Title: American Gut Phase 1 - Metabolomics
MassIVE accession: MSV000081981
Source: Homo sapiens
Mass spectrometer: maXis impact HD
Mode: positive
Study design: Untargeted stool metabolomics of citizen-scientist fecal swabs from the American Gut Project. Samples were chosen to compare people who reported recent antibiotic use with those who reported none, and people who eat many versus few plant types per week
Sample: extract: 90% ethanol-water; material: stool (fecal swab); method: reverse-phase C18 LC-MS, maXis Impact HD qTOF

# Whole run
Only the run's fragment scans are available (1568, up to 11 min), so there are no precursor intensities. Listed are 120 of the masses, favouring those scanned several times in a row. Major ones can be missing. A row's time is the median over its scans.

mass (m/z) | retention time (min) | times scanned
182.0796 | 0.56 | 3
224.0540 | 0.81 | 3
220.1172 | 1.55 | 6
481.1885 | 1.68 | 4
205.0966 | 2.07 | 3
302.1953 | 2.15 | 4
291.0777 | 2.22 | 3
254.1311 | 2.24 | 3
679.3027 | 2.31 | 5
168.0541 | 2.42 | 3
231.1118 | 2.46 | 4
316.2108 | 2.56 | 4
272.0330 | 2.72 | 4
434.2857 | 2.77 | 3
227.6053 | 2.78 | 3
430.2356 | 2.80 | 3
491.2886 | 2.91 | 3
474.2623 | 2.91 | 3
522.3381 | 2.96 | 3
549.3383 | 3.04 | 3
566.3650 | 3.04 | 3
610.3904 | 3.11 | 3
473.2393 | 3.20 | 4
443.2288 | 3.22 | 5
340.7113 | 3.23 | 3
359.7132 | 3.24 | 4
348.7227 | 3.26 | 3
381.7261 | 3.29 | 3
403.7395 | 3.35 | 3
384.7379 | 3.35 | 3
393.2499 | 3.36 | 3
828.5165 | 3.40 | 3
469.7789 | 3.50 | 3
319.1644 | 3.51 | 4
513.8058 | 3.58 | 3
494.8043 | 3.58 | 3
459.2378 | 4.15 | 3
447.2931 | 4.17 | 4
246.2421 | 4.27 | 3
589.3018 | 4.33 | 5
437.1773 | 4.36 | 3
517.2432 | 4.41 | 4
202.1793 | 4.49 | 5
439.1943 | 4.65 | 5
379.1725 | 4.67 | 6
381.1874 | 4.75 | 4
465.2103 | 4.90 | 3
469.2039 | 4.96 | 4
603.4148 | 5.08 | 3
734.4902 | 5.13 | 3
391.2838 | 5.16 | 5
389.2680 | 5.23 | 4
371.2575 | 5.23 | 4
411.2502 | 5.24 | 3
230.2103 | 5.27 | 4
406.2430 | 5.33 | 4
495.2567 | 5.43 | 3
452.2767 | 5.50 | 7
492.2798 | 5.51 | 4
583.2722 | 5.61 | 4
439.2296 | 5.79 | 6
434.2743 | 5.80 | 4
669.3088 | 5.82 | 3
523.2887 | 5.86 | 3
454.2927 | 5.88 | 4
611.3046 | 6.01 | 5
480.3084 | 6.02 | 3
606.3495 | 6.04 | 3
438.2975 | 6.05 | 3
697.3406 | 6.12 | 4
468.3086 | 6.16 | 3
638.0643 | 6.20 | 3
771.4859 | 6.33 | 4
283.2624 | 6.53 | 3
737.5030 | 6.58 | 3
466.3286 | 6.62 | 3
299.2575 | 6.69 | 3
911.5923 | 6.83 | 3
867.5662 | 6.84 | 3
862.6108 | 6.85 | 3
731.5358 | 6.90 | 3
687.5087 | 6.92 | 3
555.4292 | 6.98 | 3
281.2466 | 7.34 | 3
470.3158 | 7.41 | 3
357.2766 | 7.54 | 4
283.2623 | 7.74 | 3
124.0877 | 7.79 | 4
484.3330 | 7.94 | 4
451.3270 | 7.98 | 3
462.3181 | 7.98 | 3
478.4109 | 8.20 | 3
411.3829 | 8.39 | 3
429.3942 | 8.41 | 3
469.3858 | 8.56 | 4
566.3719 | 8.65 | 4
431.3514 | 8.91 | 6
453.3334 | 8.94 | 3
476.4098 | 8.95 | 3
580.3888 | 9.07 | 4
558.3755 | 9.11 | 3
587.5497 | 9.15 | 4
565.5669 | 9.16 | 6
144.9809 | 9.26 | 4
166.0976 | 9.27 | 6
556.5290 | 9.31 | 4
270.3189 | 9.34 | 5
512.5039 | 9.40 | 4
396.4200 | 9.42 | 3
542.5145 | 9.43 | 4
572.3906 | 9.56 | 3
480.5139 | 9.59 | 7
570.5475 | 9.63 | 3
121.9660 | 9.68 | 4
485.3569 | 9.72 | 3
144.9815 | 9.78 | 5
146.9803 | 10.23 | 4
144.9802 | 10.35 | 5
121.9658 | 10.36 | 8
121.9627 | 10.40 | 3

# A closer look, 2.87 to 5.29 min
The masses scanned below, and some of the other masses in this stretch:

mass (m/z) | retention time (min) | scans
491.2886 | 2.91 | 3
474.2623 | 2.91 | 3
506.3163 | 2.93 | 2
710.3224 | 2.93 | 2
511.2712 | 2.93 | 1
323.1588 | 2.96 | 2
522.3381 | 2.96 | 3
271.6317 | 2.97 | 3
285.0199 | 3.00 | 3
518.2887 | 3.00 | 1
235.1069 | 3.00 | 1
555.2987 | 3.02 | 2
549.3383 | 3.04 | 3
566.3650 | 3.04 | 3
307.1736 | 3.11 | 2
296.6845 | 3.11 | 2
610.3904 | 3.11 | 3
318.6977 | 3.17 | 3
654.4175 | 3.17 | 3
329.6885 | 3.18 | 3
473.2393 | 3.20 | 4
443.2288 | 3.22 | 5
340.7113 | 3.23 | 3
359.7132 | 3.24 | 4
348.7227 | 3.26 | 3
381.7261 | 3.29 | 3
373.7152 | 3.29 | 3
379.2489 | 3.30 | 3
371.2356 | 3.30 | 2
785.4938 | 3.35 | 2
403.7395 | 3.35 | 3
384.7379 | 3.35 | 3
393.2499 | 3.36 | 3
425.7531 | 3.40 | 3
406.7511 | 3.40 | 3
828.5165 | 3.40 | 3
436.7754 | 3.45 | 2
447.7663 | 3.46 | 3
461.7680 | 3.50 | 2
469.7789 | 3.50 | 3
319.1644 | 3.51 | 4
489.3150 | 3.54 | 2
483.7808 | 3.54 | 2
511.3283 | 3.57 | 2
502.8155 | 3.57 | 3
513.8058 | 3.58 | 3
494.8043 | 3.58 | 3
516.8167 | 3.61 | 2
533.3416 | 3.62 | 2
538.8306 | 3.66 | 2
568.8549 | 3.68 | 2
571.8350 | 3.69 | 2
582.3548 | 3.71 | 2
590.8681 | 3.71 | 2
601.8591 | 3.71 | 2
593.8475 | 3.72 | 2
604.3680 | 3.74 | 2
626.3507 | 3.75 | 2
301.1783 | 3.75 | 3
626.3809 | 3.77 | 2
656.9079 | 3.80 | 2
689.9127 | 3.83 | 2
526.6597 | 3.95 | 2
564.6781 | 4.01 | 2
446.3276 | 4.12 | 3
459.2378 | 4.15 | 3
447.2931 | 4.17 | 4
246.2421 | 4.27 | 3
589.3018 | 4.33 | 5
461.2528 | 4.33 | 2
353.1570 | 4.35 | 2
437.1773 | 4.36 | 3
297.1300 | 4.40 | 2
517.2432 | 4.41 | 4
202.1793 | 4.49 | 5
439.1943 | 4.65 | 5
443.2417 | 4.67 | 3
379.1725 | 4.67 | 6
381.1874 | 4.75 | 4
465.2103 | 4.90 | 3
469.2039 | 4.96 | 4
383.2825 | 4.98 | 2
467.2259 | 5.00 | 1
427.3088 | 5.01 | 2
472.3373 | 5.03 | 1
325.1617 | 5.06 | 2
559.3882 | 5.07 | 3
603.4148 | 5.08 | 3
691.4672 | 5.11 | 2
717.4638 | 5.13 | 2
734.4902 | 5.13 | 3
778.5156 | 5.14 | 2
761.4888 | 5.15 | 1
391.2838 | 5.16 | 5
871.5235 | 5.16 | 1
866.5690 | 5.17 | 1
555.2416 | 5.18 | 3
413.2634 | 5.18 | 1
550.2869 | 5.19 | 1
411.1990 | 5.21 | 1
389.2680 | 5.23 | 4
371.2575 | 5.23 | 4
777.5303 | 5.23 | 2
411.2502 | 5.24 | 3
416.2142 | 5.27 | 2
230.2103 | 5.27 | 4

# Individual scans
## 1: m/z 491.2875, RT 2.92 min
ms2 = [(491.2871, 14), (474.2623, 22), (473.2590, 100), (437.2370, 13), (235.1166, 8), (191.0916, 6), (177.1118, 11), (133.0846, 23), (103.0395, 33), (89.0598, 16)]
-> Small ions: 103.0395 C4H7O3+, 89.0598 C4H9O2+. No formula scored well. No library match.

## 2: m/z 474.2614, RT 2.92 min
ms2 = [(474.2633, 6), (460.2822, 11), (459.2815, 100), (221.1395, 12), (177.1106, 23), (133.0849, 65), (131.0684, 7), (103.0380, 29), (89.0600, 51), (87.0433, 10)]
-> Small ions: 103.0380 C4H7O3+, 89.0600 C4H9O2+, 87.0433 C4H7O2+. No formula scored well. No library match.

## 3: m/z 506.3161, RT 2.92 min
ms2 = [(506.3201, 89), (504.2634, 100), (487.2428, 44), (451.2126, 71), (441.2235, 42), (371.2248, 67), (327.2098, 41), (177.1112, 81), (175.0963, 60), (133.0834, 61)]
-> No formula scored well. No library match.

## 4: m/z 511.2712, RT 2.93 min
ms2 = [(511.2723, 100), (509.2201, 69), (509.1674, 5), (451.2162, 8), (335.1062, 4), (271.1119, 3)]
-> Best ion formula, uncertain: C21H44NaO12+. This ion alone may not settle the call.

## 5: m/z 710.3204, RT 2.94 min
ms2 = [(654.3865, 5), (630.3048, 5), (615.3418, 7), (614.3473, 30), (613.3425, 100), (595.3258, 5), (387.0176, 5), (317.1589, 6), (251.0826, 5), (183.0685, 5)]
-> Candidate ion formulas, none certain: C35H52NO12S+ 0.11. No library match.

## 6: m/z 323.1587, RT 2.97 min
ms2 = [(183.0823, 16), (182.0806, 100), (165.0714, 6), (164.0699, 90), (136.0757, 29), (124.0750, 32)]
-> Best ion formula, uncertain: C16H23N2O5+.
Peak assignments:
  124.0750 = C7H10NO+
  136.0757 = C8H10NO+
  164.0699 = C9H10NO2+
  182.0806 = C9H12NO3+

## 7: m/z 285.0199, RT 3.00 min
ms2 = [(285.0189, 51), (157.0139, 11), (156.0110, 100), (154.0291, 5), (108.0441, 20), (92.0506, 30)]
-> [M+H]+ of C10H9ClN4O2S; best candidate, uncertain: Sulfachloropyridazine, Nc1ccc(S(=O)(=O)Nc2ccc(Cl)nn2)cc1. Class: Benzene and substituted derivatives. This scan alone may not settle the call.
Peak assignments:
  108.0441 = C6H6NO+
  156.0110 = C6H6NO2S+
  285.0189 = precursor
Candidates for C10H9ClN4O2S [M+H]+, with the chance of each:
  Sulfachloropyridazine, Nc1ccc(S(=O)(=O)Nc2ccc(Cl)nn2)cc1, p=54%
  Sulfaclozine, Nc1ccc(S(=O)(=O)Nc2cncc(Cl)n2)cc1, p=32%
  sulfachlorpyrazine, Nc1ccc(S(=O)(=O)Nc2cnc(Cl)cn2)cc1, p=3%
  not listed, p=11%

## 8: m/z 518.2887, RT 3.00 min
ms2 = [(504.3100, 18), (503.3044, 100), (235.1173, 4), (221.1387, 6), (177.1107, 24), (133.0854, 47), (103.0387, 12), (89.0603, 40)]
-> Small ions: 103.0387 C4H7O3+, 89.0603 C4H9O2+. No formula scored well. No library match.

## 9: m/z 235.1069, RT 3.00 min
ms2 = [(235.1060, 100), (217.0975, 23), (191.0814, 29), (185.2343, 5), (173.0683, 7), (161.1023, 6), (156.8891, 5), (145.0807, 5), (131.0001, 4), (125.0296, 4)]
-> Ion C12H15N2O3+, likely [M+H]+ of C12H14N2O3; structure open.
Peak assignments:
  191.0814 = C10H11N2O2+
  217.0975 = C12H13N2O2+
  235.1060 = precursor

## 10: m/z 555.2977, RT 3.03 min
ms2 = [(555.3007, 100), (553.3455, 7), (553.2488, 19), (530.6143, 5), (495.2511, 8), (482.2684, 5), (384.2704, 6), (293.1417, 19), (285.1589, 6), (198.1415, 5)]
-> Best ion formula, uncertain: C23H48NaO13+. This ion alone may not settle the call.

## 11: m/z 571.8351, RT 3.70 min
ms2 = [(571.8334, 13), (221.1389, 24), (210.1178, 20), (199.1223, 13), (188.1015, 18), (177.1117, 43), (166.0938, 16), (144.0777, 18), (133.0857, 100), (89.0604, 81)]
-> Small ions: 89.0604 C4H9O2+. No formula scored well. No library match.

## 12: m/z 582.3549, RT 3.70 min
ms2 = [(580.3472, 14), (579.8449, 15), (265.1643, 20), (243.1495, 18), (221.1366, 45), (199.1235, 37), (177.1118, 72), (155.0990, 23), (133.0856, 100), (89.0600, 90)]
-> Small ions: 89.0600 C4H9O2+. No formula scored well. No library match.

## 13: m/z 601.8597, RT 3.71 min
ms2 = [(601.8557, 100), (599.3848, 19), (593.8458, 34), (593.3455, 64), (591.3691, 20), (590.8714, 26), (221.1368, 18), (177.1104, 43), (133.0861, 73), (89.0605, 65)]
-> Small ions: 133.0861 C6H13O3+. No formula scored well. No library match.

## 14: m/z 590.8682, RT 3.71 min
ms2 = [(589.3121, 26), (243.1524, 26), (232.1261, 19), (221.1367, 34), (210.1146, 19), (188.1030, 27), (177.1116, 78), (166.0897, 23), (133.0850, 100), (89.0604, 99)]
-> Small ions: 89.0604 C4H9O2+. No formula scored well. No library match.

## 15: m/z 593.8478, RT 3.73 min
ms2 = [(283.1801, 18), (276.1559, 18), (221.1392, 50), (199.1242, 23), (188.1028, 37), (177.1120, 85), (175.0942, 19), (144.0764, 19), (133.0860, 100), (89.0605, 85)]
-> Small ions: 133.0860 C6H13O3+, 89.0605 C4H9O2+. No formula scored well. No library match.

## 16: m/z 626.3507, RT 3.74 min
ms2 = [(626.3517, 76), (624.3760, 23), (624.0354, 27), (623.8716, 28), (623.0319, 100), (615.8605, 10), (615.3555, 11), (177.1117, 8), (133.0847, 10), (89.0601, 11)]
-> Best ion formula, uncertain: C32H52NO11+. This scan alone may not settle the call. Much of the strong signal is not assigned to this ion.

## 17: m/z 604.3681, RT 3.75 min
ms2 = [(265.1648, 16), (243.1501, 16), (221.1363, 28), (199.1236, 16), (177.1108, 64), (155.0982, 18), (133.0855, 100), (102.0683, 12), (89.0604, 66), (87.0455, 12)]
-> Composition C30H54NO11+; not identified further. This scan alone may not settle the call.
Peak assignments:
  89.0604 = C4H9O2+
  133.0855 = C6H13O3+
  177.1108 = C8H17O4+
  265.1648 = C12H25O6+

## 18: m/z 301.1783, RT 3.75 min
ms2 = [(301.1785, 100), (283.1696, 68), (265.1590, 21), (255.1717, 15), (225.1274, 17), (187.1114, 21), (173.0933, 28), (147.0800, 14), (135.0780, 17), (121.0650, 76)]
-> Best ion formula, uncertain: C19H25O3+.
Peak assignments:
  121.0650 = C8H9O+
  147.0800 = C10H11O+
  187.1114 = C13H15O+
  225.1274 = C16H17O+
  265.1590 = C19H21O+
  283.1696 = C19H23O2+
  301.1785 = precursor
Candidates for C19H24O3 [M+H]+, with the chance of each:
  CC12C=CC(=O)C=C1CCC1C2C(O)CC2(C)C(=O)CCC12, p=14%
  9alpha-hydroxyandrosta-1,4-diene-3,17-dione, CC12CCC3(O)C(CCC4=CC(=O)C=CC43C)C1CCC2=O, p=12%
  Testolactone, CC12CCC3C(CCC4=CC(=O)C=CC43C)C1CCC(=O)O2, p=6%
  CC1C(=O)C2(C)CC(O)C3C(CCC4=CC(=O)C=CC43C)C12, p=5%
  not listed, p=63%

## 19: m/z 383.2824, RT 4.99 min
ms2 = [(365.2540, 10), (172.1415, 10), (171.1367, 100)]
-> Ion C18H40NO7+, likely [M+NH4]+ of C18H36O7; structure open. What was isolated is the M+1 isotope of that ion.

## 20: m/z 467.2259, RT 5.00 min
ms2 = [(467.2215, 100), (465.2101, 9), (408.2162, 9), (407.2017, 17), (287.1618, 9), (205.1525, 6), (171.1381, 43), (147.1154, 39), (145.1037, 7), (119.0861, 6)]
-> Best ion formula, uncertain: C22H36NaO9+. This scan alone may not settle the call.
Peak assignments:
  119.0861 = C9H11+
  171.1381 = C10H19O2+
  287.1618 = C16H24NaO3+
  407.2017 = C20H32NaO7+
  467.2215 = precursor

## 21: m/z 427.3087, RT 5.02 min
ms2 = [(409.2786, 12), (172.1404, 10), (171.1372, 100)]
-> Candidate ion formulas, none certain: C25H39N4O2+ 0.15; C23H44N2O3P+ 0.08. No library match.

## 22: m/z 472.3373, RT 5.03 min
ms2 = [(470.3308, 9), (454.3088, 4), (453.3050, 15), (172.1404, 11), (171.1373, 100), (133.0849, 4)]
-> Candidate ion formulas, none certain: C24H46N3O6+ 0.40. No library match.

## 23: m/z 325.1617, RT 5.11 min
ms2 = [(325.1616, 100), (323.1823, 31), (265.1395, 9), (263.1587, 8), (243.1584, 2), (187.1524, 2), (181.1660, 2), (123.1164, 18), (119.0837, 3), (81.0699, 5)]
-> Best ion formula, uncertain: C15H26NaO6+. This scan alone may not settle the call.

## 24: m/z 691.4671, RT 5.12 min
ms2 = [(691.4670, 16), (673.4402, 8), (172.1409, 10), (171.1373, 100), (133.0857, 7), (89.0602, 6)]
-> [M+NH4]+ of C32H64O14; best candidate, uncertain: CCCCCCCC(=O)OCCOCCOCCOCCOCCOCCOCCOCCOCCOCCOCCOCCO. What was isolated is the M+1 isotope of that ion.

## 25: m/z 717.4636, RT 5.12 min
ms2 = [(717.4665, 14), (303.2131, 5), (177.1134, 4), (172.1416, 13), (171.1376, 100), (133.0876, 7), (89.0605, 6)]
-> [M+H]+ of C34H68O15, probably CCCCCCCC(=O)OCCOCCOCCOCCOCCOCCOCCOCCOCCOCCOCCOCCOCCO. Class: Fatty Acyls.
Peak assignments:
  89.0605 = C4H9O2+ (piece *CCOCCO)
  171.1376 = C10H19O2+ (piece *CCOC(=O)CCCCCCC)
  717.4665 = precursor
Candidates for C34H68O15 [M+H]+, with the chance of each:
  CCCCCCCC(=O)OCCOCCOCCOCCOCCOCCOCCOCCOCCOCCOCCOCCOCCO, p=75%
  not listed, p=25%

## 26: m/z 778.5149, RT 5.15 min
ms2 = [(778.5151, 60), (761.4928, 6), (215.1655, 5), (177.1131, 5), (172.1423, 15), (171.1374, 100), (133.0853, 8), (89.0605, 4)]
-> Best ion formula, uncertain: C36H76NO16+. This ion alone may not settle the call.
Peak assignments:
  89.0605 = C4H9O2+
  133.0853 = C6H13O3+
  171.1374 = C10H19O2+
  778.5151 = precursor

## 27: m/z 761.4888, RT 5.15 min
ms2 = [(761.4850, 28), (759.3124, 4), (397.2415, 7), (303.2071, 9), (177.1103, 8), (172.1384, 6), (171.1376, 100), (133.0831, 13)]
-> Best ion formula, uncertain: C36H73O16+.
Peak assignments:
  171.1376 = C10H19O2+
  397.2415 = C18H37O9+
  761.4850 = precursor
Candidates for C36H72O16 [M+H]+, with the chance of each:
  CCCCC(CC)C(=O)OCCOCCOCCOCCOCCOCCOCCOCCOCCOCCOCCOCCOCCOCCO, p=14%
  CCCCCCCC(=O)OCCOCCOCCOCCOCCOCCOCCOCCOCCOCCOCCOCCOCCOCCO, p=11%
  not listed, p=75%

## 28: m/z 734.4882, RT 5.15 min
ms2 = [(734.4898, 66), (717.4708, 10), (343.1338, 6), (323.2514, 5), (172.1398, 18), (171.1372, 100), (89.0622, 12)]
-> Appears at about the same time as scan 25, and together they fit one molecule, C34H68O15, as [M+H]+ there and [M+NH4]+ here. That would make the ion C34H72NO15+.
Peak assignments:
  171.1372 = C10H19O2+
  734.4898 = precursor

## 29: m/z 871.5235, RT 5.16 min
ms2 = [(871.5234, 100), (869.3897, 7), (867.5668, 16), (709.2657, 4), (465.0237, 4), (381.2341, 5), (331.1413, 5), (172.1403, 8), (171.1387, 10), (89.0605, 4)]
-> Best ion formula, uncertain: C40H80NaO18+. This ion alone may not settle the call.

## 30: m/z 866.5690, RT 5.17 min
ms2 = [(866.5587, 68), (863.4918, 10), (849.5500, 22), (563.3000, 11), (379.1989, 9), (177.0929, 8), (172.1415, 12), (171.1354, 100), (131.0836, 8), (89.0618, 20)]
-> Best ion formula, uncertain: C40H84NO18+. This scan alone may not settle the call. Much of the strong signal is not assigned to this ion.

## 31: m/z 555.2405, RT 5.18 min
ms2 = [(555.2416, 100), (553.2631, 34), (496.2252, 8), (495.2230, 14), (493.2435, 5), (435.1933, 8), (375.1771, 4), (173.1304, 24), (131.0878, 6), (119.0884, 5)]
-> Best ion formula, uncertain: C25H40NaO12+. This scan alone may not settle the call.

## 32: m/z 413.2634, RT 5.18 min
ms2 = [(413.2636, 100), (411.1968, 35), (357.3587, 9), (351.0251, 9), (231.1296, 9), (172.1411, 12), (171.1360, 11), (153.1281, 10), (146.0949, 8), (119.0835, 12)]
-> Best ion formula, uncertain: C24H38NaO4+. This scan alone may not settle the call.

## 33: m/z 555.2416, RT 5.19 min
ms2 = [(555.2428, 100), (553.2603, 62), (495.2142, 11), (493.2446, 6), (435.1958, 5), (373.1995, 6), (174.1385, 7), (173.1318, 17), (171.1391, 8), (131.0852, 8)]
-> Best ion formula, uncertain: C25H40NaO12+. This scan alone may not settle the call.

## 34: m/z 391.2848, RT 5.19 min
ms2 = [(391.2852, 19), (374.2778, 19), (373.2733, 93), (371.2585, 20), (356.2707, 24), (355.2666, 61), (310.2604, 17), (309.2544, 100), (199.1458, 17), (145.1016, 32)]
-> Composition C24H39O4+; not identified further. This scan alone may not settle the call.

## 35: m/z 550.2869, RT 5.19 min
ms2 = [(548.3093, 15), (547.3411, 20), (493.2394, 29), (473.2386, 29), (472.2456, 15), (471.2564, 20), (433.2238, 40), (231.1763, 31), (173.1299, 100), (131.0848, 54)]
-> Best ion formula, uncertain: C25H44NO12+. This scan alone may not settle the call.

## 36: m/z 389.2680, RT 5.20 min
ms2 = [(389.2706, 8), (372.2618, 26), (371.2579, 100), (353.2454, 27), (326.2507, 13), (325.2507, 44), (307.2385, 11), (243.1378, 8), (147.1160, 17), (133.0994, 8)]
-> [M+H]+ of C24H36O4; a weak lead is 3,12-Diketocholanic acid, CC(CCC(=O)O)C1CCC2C3CCC4CC(=O)CCC4(C)C3CC(=O)C12C or something close to it. Class: Steroids and steroid derivatives.
Peak assignments:
  147.1160 = C11H15+
  243.1378 = C16H19O2+
  325.2507 = C23H33O+
  353.2454 = C24H33O2+
  371.2579 = C24H35O3+
  389.2706 = precursor
Candidates for C24H36O4 [M+H]+, with the chance of each:
  3,12-Diketocholanic acid, CC(CCC(=O)O)C1CCC2C3CCC4CC(=O)CCC4(C)C3CC(=O)C12C, p=32%
  7,12-Dioxo-5beta-cholan-24-oic acid, CC(CCC(=O)O)C1CCC2C3C(=O)CC4CCCCC4(C)C3CC(=O)C12C, p=5%
  not listed, p=63%

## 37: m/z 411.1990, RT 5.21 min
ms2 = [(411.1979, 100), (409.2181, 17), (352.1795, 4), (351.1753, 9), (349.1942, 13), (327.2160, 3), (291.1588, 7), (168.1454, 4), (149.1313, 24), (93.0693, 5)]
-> Best ion formula, uncertain: C19H32NaO8+.

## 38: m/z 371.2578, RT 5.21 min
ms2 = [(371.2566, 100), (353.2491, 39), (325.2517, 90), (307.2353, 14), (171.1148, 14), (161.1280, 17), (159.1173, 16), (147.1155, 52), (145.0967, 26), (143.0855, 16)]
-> Elutes with scan 36, and the two masses fit one molecule, C24H36O4, as [M+H]+ there and [M+H-H2O]+ here. The ion is then C24H35O3+.
Peak assignments:
  143.0855 = C11H11+
  147.1155 = C11H15+
  159.1173 = C12H15+
  325.2517 = C23H33O+
  371.2566 = precursor

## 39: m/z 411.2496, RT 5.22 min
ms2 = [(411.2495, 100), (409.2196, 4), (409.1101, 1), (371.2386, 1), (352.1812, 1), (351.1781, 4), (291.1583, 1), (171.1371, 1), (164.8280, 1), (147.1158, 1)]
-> Appears at about the same time as scan 36, and the two masses fit one molecule, C24H36O4, as [M+H]+ there and [M+Na]+ here. That would make the ion C24H36NaO4+.

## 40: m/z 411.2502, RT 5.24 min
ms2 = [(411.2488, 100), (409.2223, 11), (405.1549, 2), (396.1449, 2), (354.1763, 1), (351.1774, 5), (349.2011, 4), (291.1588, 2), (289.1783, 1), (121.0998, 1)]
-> Comes out with scan 36, and the two masses fit one molecule, C24H36O4, as [M+H]+ there and [M+Na]+ here. So this ion is probably C24H36NaO4+.

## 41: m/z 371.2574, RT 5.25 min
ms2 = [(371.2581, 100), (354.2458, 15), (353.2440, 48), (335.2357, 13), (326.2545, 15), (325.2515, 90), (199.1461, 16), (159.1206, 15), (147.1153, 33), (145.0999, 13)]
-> Comes out with scan 36, and the two masses fit one molecule, C24H36O4, as [M+H]+ there and [M+H-H2O]+ here. So this ion is probably C24H35O3+.

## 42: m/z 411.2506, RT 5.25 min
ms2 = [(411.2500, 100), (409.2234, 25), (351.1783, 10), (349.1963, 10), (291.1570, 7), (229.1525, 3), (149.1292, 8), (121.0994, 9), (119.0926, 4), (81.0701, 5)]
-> Appears at about the same time as scan 36, and together they fit one molecule, C24H36O4, as [M+H]+ there and [M+Na]+ here. That would make the ion C24H36NaO4+.

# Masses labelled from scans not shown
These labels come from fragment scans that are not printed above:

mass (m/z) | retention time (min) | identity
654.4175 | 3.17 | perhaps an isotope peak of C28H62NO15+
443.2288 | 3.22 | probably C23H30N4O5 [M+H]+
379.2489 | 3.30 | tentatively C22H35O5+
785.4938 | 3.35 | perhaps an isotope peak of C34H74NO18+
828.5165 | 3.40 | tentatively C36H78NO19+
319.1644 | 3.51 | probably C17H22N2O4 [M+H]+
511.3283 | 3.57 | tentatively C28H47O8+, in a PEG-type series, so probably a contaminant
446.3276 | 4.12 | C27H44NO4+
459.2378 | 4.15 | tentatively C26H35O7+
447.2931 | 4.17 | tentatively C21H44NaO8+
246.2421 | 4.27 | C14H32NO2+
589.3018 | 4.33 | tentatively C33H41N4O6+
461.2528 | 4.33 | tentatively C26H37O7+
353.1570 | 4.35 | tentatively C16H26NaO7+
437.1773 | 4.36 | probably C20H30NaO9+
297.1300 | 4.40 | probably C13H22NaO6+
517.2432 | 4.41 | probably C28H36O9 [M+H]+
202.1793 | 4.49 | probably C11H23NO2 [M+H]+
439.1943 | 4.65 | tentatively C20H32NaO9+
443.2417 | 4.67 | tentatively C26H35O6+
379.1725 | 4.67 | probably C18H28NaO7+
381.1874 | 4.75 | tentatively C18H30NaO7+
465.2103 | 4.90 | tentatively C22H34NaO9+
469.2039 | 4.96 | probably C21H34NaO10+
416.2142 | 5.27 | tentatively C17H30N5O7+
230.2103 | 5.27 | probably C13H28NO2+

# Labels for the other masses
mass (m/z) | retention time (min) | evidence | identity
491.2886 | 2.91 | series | probably a PEG-type polymer or detergent, one of a series 44.026 Da apart in neutral mass
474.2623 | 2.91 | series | probably a PEG-type polymer or detergent, one of a series 44.026 Da apart in neutral mass
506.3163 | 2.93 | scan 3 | unlabelled
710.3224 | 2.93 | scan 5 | unlabelled
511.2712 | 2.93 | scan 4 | tentatively C21H44NaO12+
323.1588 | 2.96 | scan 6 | tentatively C16H23N2O5+
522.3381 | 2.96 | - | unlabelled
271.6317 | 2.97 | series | probably a PEG-type polymer or detergent, one of a series 44.026 Da apart in neutral mass
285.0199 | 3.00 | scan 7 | tentatively Sulfachloropyridazine, C10H9ClN4O2S [M+H]+, often an added standard
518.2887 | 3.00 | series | probably a PEG-type polymer or detergent, one of a series 44.026 Da apart in neutral mass
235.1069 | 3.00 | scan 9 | probably C12H14N2O3 [M+H]+
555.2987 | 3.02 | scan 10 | tentatively C23H48NaO13+
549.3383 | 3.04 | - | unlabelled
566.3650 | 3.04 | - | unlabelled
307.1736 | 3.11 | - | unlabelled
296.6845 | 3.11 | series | probably a PEG-type polymer or detergent, one of a series 44.026 Da apart in neutral mass
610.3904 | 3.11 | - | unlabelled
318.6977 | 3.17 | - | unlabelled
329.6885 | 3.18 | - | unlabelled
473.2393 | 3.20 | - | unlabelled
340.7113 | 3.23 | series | probably a PEG-type polymer or detergent, one of a series 44.026 Da apart in neutral mass
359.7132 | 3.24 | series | probably a PEG-type polymer or detergent, one of a series 44.026 Da apart in neutral mass
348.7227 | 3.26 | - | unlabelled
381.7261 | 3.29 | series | probably a PEG-type polymer or detergent, one of a series 44.026 Da apart in neutral mass
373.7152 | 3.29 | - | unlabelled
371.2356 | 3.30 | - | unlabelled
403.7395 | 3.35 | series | probably a PEG-type polymer or detergent, one of a series 44.026 Da apart in neutral mass
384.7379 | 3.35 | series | probably a PEG-type polymer or detergent, one of a series 44.026 Da apart in neutral mass
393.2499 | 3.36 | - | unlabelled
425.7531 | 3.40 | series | probably a PEG-type polymer or detergent, one of a series 44.026 Da apart in neutral mass
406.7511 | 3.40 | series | probably a PEG-type polymer or detergent, one of a series 44.026 Da apart in neutral mass
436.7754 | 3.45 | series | probably a PEG-type polymer or detergent, one of a series 44.026 Da apart in neutral mass
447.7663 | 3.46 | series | probably a PEG-type polymer or detergent, one of a series 44.026 Da apart in neutral mass
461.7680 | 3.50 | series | probably a PEG-type polymer or detergent, one of a series 44.026 Da apart in neutral mass
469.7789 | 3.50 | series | probably a PEG-type polymer or detergent, one of a series 44.026 Da apart in neutral mass
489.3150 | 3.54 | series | probably a PEG-type polymer or detergent, one of a series 44.026 Da apart in neutral mass
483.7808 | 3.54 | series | probably a PEG-type polymer or detergent, one of a series 44.026 Da apart in neutral mass
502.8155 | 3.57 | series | probably a PEG-type polymer or detergent, one of a series 44.026 Da apart in neutral mass
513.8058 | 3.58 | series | probably a PEG-type polymer or detergent, one of a series 44.026 Da apart in neutral mass
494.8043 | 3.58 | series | probably a PEG-type polymer or detergent, one of a series 44.026 Da apart in neutral mass
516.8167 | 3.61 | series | probably a PEG-type polymer or detergent, one of a series 44.026 Da apart in neutral mass
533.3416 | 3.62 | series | probably a PEG-type polymer or detergent, one of a series 44.026 Da apart in neutral mass
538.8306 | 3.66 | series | probably a PEG-type polymer or detergent, one of a series 44.026 Da apart in neutral mass
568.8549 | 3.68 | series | probably a PEG-type polymer or detergent, one of a series 44.026 Da apart in neutral mass
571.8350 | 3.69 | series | probably a PEG-type polymer or detergent, one of a series 44.026 Da apart in neutral mass
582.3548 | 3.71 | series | probably a PEG-type polymer or detergent, one of a series 44.026 Da apart in neutral mass
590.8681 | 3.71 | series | probably a PEG-type polymer or detergent, one of a series 44.026 Da apart in neutral mass
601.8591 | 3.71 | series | probably a PEG-type polymer or detergent, one of a series 44.026 Da apart in neutral mass
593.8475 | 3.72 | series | probably a PEG-type polymer or detergent, one of a series 44.026 Da apart in neutral mass
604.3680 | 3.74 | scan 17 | probably C30H54NO11+, in a PEG-type series, so probably a contaminant
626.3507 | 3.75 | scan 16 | tentatively C32H52NO11+ (the spectrum may be mixed)
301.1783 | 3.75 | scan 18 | tentatively C19H25O3+
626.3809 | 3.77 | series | probably a PEG-type polymer or detergent, one of a series 44.026 Da apart in neutral mass
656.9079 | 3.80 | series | probably a PEG-type polymer or detergent, one of a series 44.026 Da apart in neutral mass
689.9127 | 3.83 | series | probably a PEG-type polymer or detergent, one of a series 44.026 Da apart in neutral mass
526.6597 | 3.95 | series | probably a PEG-type polymer or detergent, one of a series 44.026 Da apart in neutral mass
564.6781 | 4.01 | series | probably a PEG-type polymer or detergent, one of a series 44.026 Da apart in neutral mass
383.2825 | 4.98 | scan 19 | perhaps an isotope peak of C18H40NO7+
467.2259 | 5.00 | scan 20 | tentatively C22H36NaO9+
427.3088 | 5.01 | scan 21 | unlabelled
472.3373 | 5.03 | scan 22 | unlabelled
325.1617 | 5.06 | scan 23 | tentatively C15H26NaO6+
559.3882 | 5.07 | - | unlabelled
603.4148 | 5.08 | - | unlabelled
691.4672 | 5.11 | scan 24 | perhaps an isotope peak of C32H68NO14+
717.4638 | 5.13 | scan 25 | likely CCCCCCCC(=O)OCCOCCOCCOCCOCCOCCOCCOCCOCCOCCOCCOCCOCCO, C34H68O15 [M+H]+, usually a lab contaminant
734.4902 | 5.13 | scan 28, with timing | probably [M+NH4]+ of the molecule that gives 717.4638 (C34H68O15), usually a lab contaminant
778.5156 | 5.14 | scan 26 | tentatively C36H76NO16+
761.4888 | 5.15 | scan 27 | tentatively C36H73O16+
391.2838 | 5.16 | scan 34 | probably C24H39O4+
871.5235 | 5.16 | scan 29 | tentatively C40H80NaO18+
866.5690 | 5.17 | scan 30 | tentatively C40H84NO18+ (the spectrum may be mixed)
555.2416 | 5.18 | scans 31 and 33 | tentatively C25H40NaO12+
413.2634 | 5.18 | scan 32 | tentatively C24H38NaO4+
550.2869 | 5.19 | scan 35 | tentatively C25H44NO12+
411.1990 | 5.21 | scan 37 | tentatively C19H32NaO8+
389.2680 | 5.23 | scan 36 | tentatively 3,12-Diketocholanic acid or an isomer, C24H36O4 [M+H]+
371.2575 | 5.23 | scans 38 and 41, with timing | probably [M+H-H2O]+ of the molecule that gives 389.2680 (tentatively 3,12-Diketocholanic acid or an isomer)
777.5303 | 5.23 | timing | probably [2M+H]+ of the molecule that gives 389.2680 (tentatively 3,12-Diketocholanic acid or an isomer)
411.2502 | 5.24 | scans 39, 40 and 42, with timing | probably [M+Na]+ of the molecule that gives 389.2680 (tentatively 3,12-Diketocholanic acid or an isomer)

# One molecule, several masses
- At 5.13 min, 2 masses probably come from one molecule, likely CCCCCCCC(=O)OCCOCCOCCOCCOCCOCCOCCOCCOCCOCCOCCOCCOCCO (C34H68O15), usually a lab contaminant: 717.4638 [M+H]+ and 734.4902 [M+NH4]+.
- At 5.23 min, 4 masses probably come from one molecule, tentatively 3,12-Diketocholanic acid or an isomer (C24H36O4): 389.2680 [M+H]+, 411.2502 [M+Na]+, 371.2575 [M+H-H2O]+ and 777.5303 [2M+H]+.